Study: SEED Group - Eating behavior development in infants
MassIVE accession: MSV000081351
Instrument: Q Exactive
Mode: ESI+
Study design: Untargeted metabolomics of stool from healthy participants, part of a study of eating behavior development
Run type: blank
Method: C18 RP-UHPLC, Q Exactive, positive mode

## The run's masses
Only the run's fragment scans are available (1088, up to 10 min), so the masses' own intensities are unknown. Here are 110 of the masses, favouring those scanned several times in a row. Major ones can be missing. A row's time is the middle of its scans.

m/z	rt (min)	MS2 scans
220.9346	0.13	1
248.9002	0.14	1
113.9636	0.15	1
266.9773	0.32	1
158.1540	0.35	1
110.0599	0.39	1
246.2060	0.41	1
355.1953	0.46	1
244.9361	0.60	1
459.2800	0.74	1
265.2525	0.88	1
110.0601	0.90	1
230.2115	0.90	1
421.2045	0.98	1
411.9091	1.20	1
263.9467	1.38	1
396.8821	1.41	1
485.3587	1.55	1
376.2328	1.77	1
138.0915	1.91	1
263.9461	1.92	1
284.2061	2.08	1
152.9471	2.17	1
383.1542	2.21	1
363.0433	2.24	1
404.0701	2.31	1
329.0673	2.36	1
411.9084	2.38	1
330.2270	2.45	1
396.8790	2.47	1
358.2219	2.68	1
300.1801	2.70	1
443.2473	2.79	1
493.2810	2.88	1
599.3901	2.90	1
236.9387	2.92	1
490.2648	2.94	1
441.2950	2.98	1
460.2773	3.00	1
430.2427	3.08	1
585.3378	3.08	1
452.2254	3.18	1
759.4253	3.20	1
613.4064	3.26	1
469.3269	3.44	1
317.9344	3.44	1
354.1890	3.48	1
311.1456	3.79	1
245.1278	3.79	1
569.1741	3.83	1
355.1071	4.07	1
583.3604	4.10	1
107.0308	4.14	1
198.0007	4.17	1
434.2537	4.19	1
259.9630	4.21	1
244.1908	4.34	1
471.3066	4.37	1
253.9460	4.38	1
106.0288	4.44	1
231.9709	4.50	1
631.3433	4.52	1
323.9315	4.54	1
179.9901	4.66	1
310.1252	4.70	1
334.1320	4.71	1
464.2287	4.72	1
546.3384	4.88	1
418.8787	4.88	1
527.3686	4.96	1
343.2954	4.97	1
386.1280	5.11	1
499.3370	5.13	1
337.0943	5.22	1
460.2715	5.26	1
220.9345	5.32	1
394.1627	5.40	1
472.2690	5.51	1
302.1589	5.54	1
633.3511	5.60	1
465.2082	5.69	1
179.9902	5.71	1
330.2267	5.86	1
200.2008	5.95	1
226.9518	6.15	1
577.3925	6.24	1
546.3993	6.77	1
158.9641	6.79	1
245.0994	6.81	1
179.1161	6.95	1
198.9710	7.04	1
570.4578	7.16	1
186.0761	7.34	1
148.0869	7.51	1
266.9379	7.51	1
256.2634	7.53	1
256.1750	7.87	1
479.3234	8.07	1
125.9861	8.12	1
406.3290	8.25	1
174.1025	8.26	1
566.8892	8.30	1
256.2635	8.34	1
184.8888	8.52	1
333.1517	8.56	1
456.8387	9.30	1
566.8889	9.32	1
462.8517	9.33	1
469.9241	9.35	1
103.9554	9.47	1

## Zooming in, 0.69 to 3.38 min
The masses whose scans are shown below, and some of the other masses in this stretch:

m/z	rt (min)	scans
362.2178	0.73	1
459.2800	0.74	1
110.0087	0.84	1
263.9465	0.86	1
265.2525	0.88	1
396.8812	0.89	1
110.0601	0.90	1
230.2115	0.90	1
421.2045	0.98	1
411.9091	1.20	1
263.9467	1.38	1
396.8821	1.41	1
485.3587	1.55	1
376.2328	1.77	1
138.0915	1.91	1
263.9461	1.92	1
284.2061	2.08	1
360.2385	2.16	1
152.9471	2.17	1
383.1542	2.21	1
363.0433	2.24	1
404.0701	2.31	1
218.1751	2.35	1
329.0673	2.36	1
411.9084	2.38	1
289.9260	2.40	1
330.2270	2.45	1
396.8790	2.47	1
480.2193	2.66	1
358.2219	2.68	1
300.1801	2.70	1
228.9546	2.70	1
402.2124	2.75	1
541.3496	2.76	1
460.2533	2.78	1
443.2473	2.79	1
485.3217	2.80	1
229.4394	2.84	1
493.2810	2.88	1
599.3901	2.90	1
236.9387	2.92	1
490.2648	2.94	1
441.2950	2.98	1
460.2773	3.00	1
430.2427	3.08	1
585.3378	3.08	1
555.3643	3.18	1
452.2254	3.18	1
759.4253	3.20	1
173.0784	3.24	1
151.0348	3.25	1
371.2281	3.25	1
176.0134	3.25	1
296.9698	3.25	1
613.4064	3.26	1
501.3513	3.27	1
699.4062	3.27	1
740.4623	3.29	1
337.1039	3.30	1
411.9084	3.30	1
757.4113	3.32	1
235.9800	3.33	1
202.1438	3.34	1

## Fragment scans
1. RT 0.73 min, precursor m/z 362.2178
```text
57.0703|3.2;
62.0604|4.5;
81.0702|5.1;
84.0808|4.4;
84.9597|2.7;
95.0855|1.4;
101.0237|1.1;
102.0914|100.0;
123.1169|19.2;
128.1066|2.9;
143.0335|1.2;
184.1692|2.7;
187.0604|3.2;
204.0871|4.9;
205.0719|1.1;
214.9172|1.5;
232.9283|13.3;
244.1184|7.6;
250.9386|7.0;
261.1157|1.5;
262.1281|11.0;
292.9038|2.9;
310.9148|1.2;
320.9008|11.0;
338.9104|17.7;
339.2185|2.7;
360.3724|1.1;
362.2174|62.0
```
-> Ion C17H32NO7+, likely [M+H]+ of C17H31NO7; structure open. A better scan would help confirm this. Estimated probability 0.72.
Annotated peaks:
  62.0604 C2H8NO+
  81.0702 C6H9+
  84.0808 C5H10N+
  102.0914 C5H12NO+
  123.1169 C9H15+
  204.0871 C8H14NO5+
  244.1184 C11H18NO5+
  262.1281 C11H20NO6+
  362.2174 precursor

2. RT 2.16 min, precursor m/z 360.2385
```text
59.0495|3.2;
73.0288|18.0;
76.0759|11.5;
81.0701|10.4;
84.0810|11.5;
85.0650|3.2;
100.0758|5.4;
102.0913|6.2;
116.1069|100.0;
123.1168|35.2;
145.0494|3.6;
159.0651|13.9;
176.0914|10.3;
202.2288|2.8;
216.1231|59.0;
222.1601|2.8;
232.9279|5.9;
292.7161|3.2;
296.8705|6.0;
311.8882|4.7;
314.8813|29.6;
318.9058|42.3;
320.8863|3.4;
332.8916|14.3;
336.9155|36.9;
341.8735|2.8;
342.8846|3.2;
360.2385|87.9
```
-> Ion C18H34NO6+, likely [M+H]+ of C18H33NO6; structure open. Estimated probability 0.86.
Annotated peaks:
  73.0288 C3H5O2+
  76.0759 C3H10NO+
  81.0701 C6H9+
  84.0810 C5H10N+
  100.0758 C5H10NO+
  102.0913 C5H12NO+
  116.1069 C6H14NO+
  123.1168 C9H15+
  159.0651 C7H11O4+
  176.0914 C7H14NO4+
  216.1231 C10H18NO4+
  360.2385 precursor

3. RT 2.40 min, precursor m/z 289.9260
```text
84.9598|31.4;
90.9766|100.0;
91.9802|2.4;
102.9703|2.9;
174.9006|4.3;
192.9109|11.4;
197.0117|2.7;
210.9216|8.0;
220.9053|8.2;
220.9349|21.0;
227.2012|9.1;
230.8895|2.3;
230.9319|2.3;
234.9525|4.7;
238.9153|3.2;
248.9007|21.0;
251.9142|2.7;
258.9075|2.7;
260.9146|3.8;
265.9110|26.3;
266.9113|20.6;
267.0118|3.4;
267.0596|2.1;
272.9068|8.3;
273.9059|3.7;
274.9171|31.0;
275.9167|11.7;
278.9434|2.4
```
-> Reads as inorganic or metal-containing ion. Estimated probability 0.80.

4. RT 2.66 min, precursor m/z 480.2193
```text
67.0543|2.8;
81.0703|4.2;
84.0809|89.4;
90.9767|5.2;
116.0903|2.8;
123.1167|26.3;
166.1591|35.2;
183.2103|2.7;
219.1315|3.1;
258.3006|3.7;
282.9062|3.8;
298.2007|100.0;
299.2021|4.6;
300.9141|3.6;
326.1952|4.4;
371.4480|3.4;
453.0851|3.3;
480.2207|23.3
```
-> Tentative formulas, best first: C28H34NO4S+, score 0.71; C22H35NNaO9+, score 0.22. If right, neutral C28H33NO4S, [M+H]+. Under C28H34NO4S+: assigned ions: 326.1952 C21H28NS+, 298.2007 C16H28NO4+, 166.1591 C11H20N+, 123.1167 C9H15+, 84.0809 C5H10N+, 81.0703 C6H9+.

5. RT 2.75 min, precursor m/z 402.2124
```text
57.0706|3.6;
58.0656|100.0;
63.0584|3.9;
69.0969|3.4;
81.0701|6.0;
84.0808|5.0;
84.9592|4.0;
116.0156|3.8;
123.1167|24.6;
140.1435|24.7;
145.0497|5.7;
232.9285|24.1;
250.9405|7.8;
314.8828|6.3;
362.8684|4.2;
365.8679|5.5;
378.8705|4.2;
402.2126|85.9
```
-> Ion C19H32NO8+, likely [M+H]+ of C19H31NO8; structure open. Estimated probability 0.90.
Possible structures for C19H31NO8 [M+H]+ (probability):
  CC1(C)CC(OC(=O)CCC(=O)OCCOC(=O)CCC(=O)O)CC(C)(C)N1 (in silico): 0.14
  not listed: 0.86
Annotated peaks:
  58.0656 C3H8N+
  81.0701 C6H9+
  84.0808 C5H10N+
  123.1167 C9H15+
  140.1435 C9H18N+
  145.0497 C6H9O4+
  402.2126 precursor

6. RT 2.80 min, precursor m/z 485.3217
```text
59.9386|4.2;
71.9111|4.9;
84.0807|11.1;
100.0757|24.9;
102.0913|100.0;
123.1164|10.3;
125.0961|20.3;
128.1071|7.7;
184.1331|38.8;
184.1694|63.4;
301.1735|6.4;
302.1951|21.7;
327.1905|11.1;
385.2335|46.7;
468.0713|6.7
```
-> Tentative formulas, best first: C25H45N2O7+, score 0.50. Under C25H45N2O7+: fragments: 385.2335 C19H33N2O6+, 327.1905 C16H27N2O5+, 302.1951 C15H28NO5+, 184.1694 C11H22NO+, 184.1331 C10H18NO2+, 128.1071 C7H14NO+, 125.0961 C8H13O+, 123.1164 C9H15+, 102.0913 C5H12NO+, 100.0757 C5H10NO+, 84.0807 C5H10N+.

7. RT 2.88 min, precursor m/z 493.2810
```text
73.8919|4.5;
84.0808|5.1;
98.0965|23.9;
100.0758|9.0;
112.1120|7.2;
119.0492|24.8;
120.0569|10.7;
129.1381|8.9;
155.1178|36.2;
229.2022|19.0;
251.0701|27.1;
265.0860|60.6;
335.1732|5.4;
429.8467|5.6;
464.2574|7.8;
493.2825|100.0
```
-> [M+H]+ of C28H36N4O4; a weak lead is O=C1C2c3cc(ccc3OC2c2ccc(O)cc2)C2CC(O)=NCCCN1CCCCNCCCN2 or something close to it. Estimated probability 0.52. Class: 2-arylbenzofuran flavonoids.
Possible structures for C28H36N4O4 [M+H]+ (probability):
  O=C1C2c3cc(ccc3OC2c2ccc(O)cc2)C2CC(O)=NCCCN1CCCCNCCCN2: 0.35
  O=C1CC2NCCCNCCCCN(CCCN1)C(=O)C=Cc1ccc(O)c(c1)Oc1ccc2cc1: 0.12
  O=C1CC2NCCCNCCCCN(CCCN1)C(=O)C1c3c(cccc32)OC1c1ccc(O)cc1: 0.11
  O=C1CC2NCCCCNCCCN(CCCN1)C(=O)C1c3cc2ccc3OC1c1ccc(O)cc1: 0.06
  not listed: 0.36
Annotated peaks:
  84.0808 C5H10N+
  98.0965 C6H12N+
  100.0758 C5H10NO+
  112.1120 C7H14N+
  119.0492 C8H7O+
  120.0569 C8H8O+•
  129.1381 C7H17N2+
  155.1178 C8H15N2O+
  229.2022 C11H25N4O+
  251.0701 C16H11O3+
  265.0860 C17H13O3+
  335.1732 C16H23N4O4+
  493.2825 precursor

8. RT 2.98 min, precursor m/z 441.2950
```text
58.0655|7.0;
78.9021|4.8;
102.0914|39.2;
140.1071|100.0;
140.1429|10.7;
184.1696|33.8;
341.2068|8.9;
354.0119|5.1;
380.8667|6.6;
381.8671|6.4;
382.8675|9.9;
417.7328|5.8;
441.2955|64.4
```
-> Tentative formulas, best first: C23H41N2O6+, score 0.59. Under C23H41N2O6+: peaks explained: 341.2068 C17H29N2O5+, 184.1696 C11H22NO+, 140.1429 C9H18N+, 140.1071 C8H14NO+, 102.0914 C5H12NO+, 58.0655 C3H8N+.

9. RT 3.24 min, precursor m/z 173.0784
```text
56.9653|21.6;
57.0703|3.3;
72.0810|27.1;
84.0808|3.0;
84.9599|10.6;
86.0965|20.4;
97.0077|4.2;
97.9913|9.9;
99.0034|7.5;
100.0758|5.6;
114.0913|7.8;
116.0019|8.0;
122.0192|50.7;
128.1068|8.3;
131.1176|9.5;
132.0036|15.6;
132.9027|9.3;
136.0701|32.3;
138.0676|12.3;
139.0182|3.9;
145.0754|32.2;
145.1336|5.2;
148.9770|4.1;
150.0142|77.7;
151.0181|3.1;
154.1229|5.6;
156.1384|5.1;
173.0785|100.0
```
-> Small ions: 100.0758 C5H10NO+.

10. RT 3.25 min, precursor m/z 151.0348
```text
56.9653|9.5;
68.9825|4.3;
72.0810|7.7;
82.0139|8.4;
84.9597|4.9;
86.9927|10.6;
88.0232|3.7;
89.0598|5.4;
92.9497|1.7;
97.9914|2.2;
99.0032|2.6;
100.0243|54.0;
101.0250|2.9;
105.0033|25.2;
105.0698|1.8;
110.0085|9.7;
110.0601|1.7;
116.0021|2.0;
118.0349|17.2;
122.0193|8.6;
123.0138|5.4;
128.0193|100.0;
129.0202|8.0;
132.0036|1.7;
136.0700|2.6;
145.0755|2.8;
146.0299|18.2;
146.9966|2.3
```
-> Probably not a sample metabolite as such: magnesium adduct ion, MgC5H7N2O2+. A better scan would help confirm this. Estimated probability 0.77.

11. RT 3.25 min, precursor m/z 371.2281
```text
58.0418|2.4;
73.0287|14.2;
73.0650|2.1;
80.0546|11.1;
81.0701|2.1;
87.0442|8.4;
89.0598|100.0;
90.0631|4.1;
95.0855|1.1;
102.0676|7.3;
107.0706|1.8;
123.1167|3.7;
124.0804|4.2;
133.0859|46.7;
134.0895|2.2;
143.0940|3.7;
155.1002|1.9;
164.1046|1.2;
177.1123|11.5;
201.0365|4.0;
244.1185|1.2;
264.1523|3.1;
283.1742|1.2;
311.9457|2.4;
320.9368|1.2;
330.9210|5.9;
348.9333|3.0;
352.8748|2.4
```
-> Likely Octaethylene glycol, OCCOCCOCCOCCOCCOCCOCCOCCO or a close isomer (C16H34O9, [M+H]+). Estimated probability 0.74.
Possible structures for C16H34O9 [M+H]+ (probability):
  Octaethylene glycol, OCCOCCOCCOCCOCCOCCOCCOCCO: 0.32
  not listed: 0.68
Annotated peaks:
  73.0287 C3H5O2+
  87.0442 C4H7O2+
  89.0598 C4H9O2+
  133.0859 C6H13O3+
  177.1123 C8H17O4+

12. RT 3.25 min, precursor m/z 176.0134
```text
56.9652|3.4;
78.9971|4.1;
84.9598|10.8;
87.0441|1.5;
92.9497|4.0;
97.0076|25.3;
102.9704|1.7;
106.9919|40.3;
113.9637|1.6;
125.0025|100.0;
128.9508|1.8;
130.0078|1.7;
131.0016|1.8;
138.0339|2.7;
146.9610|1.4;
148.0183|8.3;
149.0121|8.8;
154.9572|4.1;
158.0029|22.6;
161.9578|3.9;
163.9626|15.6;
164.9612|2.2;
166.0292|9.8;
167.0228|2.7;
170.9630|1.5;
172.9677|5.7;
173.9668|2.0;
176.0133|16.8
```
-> Probably not a sample metabolite as such: calcium adduct ion, CaC6H6N3O+. Estimated probability 0.83.

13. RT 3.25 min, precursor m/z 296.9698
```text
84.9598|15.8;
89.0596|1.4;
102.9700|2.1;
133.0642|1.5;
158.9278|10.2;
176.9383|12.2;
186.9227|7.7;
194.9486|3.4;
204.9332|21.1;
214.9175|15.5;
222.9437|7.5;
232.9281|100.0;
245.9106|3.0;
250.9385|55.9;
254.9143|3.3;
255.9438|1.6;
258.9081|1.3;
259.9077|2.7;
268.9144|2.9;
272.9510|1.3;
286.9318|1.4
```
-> Reads as inorganic or metal-containing ion. Estimated probability 0.80.

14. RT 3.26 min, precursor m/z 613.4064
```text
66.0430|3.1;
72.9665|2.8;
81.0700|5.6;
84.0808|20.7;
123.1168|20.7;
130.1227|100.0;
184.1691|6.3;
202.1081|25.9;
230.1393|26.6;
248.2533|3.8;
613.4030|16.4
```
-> Ion formula probably C32H57N2O9+. A better scan would help confirm this. Estimated probability 0.69.
Annotated peaks:
  81.0700 C6H9+
  84.0808 C5H10N+
  123.1168 C9H15+
  130.1227 C7H16NO+
  184.1691 C11H22NO+
  202.1081 C9H16NO4+
  230.1393 C11H20NO4+
  613.4030 precursor

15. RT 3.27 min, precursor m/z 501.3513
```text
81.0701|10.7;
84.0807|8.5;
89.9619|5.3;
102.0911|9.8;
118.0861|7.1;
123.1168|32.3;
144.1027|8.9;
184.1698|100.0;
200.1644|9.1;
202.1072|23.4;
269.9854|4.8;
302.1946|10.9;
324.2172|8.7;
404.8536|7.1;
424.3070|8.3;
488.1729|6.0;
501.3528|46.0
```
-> Small ions: 144.1027 C7H14NO2+, 123.1168 C9H15+, 118.0861 C5H12NO2+, 84.0807 C5H10N+, 81.0701 C6H9+. Tentative formulas, best first: C26H49N2O7+, score 0.09.

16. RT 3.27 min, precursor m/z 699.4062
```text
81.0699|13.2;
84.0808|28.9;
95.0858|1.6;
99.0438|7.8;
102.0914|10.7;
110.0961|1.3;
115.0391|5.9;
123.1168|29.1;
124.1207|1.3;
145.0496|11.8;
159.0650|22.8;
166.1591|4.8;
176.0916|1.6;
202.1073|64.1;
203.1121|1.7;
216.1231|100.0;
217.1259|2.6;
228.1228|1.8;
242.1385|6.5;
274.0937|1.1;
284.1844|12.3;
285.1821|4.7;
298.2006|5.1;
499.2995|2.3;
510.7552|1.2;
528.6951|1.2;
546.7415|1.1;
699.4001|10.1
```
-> Small ions: 123.1168 C9H15+, 115.0391 C5H7O3+, 102.0914 C5H12NO+, 84.0808 C5H10N+, 81.0699 C6H9+. Possible markers: 84.0808 (lysine or pipecolate immonium). Tentative formulas, best first: C35H59N2O12+, score 0.17.

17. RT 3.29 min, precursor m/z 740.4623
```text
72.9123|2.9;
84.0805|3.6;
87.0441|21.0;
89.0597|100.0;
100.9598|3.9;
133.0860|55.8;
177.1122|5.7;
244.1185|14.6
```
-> [M+NH4]+ of C32H66O17, probably HO-PEG16-OH, OCCOCCOCCOCCOCCOCCOCCOCCOCCOCCOCCOCCOCCOCCOCCOCCO. Estimated probability 0.82. Class: Organooxygen compounds.
Possible structures for C32H66O17 [M+NH4]+ (probability):
  HO-PEG16-OH, OCCOCCOCCOCCOCCOCCOCCOCCOCCOCCOCCOCCOCCOCCOCCOCCO: 0.82
  not listed: 0.18
Annotated peaks:
  87.0441 C4H7O2+
  89.0597 C4H9O2+ (piece *CCOCCO)
  133.0860 C6H13O3+ (piece *CCOCCOCCO)
  177.1122 C8H17O4+ (piece *CCOCCOCCOCCO)
  244.1185 C11H18NO5+

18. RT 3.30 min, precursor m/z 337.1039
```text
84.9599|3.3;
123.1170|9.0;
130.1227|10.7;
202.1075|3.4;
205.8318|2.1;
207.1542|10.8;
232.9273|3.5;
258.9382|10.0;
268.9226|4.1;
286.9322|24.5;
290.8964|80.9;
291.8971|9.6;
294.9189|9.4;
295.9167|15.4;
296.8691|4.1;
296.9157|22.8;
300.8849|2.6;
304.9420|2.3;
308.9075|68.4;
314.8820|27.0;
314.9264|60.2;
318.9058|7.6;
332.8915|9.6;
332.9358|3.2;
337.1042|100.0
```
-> Ion formula C18H18NaO5+; adduct and structure open. Another ion of the same compound would help confirm this. Some main peaks are unassigned, so the spectrum may be mixed.

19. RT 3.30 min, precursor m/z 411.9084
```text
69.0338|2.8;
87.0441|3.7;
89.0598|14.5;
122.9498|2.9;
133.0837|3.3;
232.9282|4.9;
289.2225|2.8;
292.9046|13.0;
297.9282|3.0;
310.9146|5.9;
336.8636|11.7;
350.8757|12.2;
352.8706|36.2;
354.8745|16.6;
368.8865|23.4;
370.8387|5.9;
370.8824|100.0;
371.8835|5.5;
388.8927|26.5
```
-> Reads as inorganic or metal-containing ion. Estimated probability 0.80.

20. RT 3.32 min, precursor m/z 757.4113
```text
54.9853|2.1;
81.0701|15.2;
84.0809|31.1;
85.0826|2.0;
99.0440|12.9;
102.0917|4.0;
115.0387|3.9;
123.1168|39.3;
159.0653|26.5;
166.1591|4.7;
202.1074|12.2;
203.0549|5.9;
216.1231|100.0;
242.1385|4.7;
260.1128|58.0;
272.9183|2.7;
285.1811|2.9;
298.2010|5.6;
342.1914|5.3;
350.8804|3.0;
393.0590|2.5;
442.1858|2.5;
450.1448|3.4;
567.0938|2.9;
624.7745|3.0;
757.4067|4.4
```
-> Small ions: 123.1168 C9H15+, 84.0809 C5H10N+, 81.0701 C6H9+. Possible markers: 84.0809 (lysine or pipecolate immonium). Tentative formulas, best first: C37H61N2O14+, score 0.14.

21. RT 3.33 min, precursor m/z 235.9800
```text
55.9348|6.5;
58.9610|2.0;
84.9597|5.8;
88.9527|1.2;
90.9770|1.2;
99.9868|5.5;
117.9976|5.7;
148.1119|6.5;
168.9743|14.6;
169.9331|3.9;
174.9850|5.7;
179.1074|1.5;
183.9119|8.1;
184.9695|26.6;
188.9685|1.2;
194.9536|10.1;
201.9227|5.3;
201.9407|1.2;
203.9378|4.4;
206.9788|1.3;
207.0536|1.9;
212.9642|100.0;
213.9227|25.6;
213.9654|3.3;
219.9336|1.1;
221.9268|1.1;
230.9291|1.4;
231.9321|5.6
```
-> Reads as inorganic or metal-containing ion. Estimated probability 0.80.

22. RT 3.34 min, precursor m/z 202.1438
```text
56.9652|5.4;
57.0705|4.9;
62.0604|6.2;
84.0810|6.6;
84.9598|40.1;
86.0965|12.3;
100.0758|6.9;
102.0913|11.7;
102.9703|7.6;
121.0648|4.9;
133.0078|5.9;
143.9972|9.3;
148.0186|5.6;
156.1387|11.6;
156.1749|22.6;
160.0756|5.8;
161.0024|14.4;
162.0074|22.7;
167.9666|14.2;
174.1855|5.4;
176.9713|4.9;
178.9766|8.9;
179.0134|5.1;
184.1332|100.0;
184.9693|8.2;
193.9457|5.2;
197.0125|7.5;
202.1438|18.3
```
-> Ion formula probably C10H20NO3+. Estimated probability 0.88.
Annotated peaks:
  57.0705 C4H9+
  62.0604 C2H8NO+
  84.0810 C5H10N+
  86.0965 C5H12N+
  100.0758 C5H10NO+
  102.0913 C5H12NO+
  121.0648 C8H9O+
  156.1387 C9H18NO+
  184.1332 C10H18NO2+
  202.1438 precursor

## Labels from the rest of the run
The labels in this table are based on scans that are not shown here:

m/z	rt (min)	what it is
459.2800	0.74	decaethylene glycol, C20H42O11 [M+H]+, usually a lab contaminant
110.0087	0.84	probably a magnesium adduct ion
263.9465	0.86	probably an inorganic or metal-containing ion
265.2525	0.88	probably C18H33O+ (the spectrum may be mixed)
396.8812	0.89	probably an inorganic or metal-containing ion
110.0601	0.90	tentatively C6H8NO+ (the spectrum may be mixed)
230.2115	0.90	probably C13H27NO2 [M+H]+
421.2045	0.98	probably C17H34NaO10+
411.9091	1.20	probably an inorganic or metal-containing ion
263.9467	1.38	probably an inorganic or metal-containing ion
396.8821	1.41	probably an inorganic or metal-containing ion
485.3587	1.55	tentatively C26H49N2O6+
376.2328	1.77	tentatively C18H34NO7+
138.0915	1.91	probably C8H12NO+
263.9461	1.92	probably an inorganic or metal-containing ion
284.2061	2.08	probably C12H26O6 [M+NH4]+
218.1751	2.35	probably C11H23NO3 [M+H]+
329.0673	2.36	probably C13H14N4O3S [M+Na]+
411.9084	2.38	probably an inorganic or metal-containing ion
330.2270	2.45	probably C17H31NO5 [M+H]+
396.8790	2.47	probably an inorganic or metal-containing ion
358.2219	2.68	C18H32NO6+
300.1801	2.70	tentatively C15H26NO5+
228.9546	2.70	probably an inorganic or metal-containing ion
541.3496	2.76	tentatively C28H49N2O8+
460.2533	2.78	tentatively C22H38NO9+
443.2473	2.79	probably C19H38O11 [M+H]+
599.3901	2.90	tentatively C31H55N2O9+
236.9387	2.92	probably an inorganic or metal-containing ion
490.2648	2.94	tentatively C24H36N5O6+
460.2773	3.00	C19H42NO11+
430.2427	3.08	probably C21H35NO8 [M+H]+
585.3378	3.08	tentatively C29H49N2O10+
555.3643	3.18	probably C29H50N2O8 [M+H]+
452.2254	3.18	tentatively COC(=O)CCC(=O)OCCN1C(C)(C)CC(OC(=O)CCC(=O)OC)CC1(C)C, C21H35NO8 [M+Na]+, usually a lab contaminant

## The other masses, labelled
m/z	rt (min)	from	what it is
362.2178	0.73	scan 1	probably C17H31NO7 [M+H]+
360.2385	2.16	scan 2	probably C18H33NO6 [M+H]+
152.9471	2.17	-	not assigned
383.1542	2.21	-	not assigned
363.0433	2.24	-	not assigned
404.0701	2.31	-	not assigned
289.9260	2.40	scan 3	probably an inorganic or metal-containing ion
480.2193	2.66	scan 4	not assigned
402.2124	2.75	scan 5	probably C19H31NO8 [M+H]+
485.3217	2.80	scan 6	not assigned
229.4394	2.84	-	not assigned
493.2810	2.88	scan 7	tentatively O=C1C2c3cc(ccc3OC2c2ccc(O)cc2)C2CC(O)=NCCCN1CCCCNCCCN2 or an isomer, C28H36N4O4 [M+H]+
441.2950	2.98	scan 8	not assigned
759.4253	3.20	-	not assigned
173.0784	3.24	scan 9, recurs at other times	not assigned (perhaps background, or a peak's tail)
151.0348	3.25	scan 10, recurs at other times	probably a magnesium adduct ion (perhaps background, or a peak's tail)
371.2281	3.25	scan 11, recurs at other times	likely Octaethylene glycol or an isomer, C16H34O9 [M+H]+, usually a lab contaminant (perhaps background, or a peak's tail)
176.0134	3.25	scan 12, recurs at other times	probably a calcium adduct ion (perhaps background, or a peak's tail)
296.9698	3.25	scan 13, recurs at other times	probably an inorganic or metal-containing ion (perhaps background, or a peak's tail)
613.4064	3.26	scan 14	tentatively C32H57N2O9+
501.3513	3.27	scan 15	not assigned
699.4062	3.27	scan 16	not assigned
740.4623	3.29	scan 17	likely HO-PEG16-OH, C32H66O17 [M+NH4]+, usually a lab contaminant
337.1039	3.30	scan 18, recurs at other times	probably C18H18NaO5+ (the spectrum may be mixed) (perhaps background, or a peak's tail)
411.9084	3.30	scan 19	probably an inorganic or metal-containing ion
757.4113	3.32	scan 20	not assigned
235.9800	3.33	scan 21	probably an inorganic or metal-containing ion
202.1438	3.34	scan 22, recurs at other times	tentatively C10H20NO3+ (perhaps background, or a peak's tail)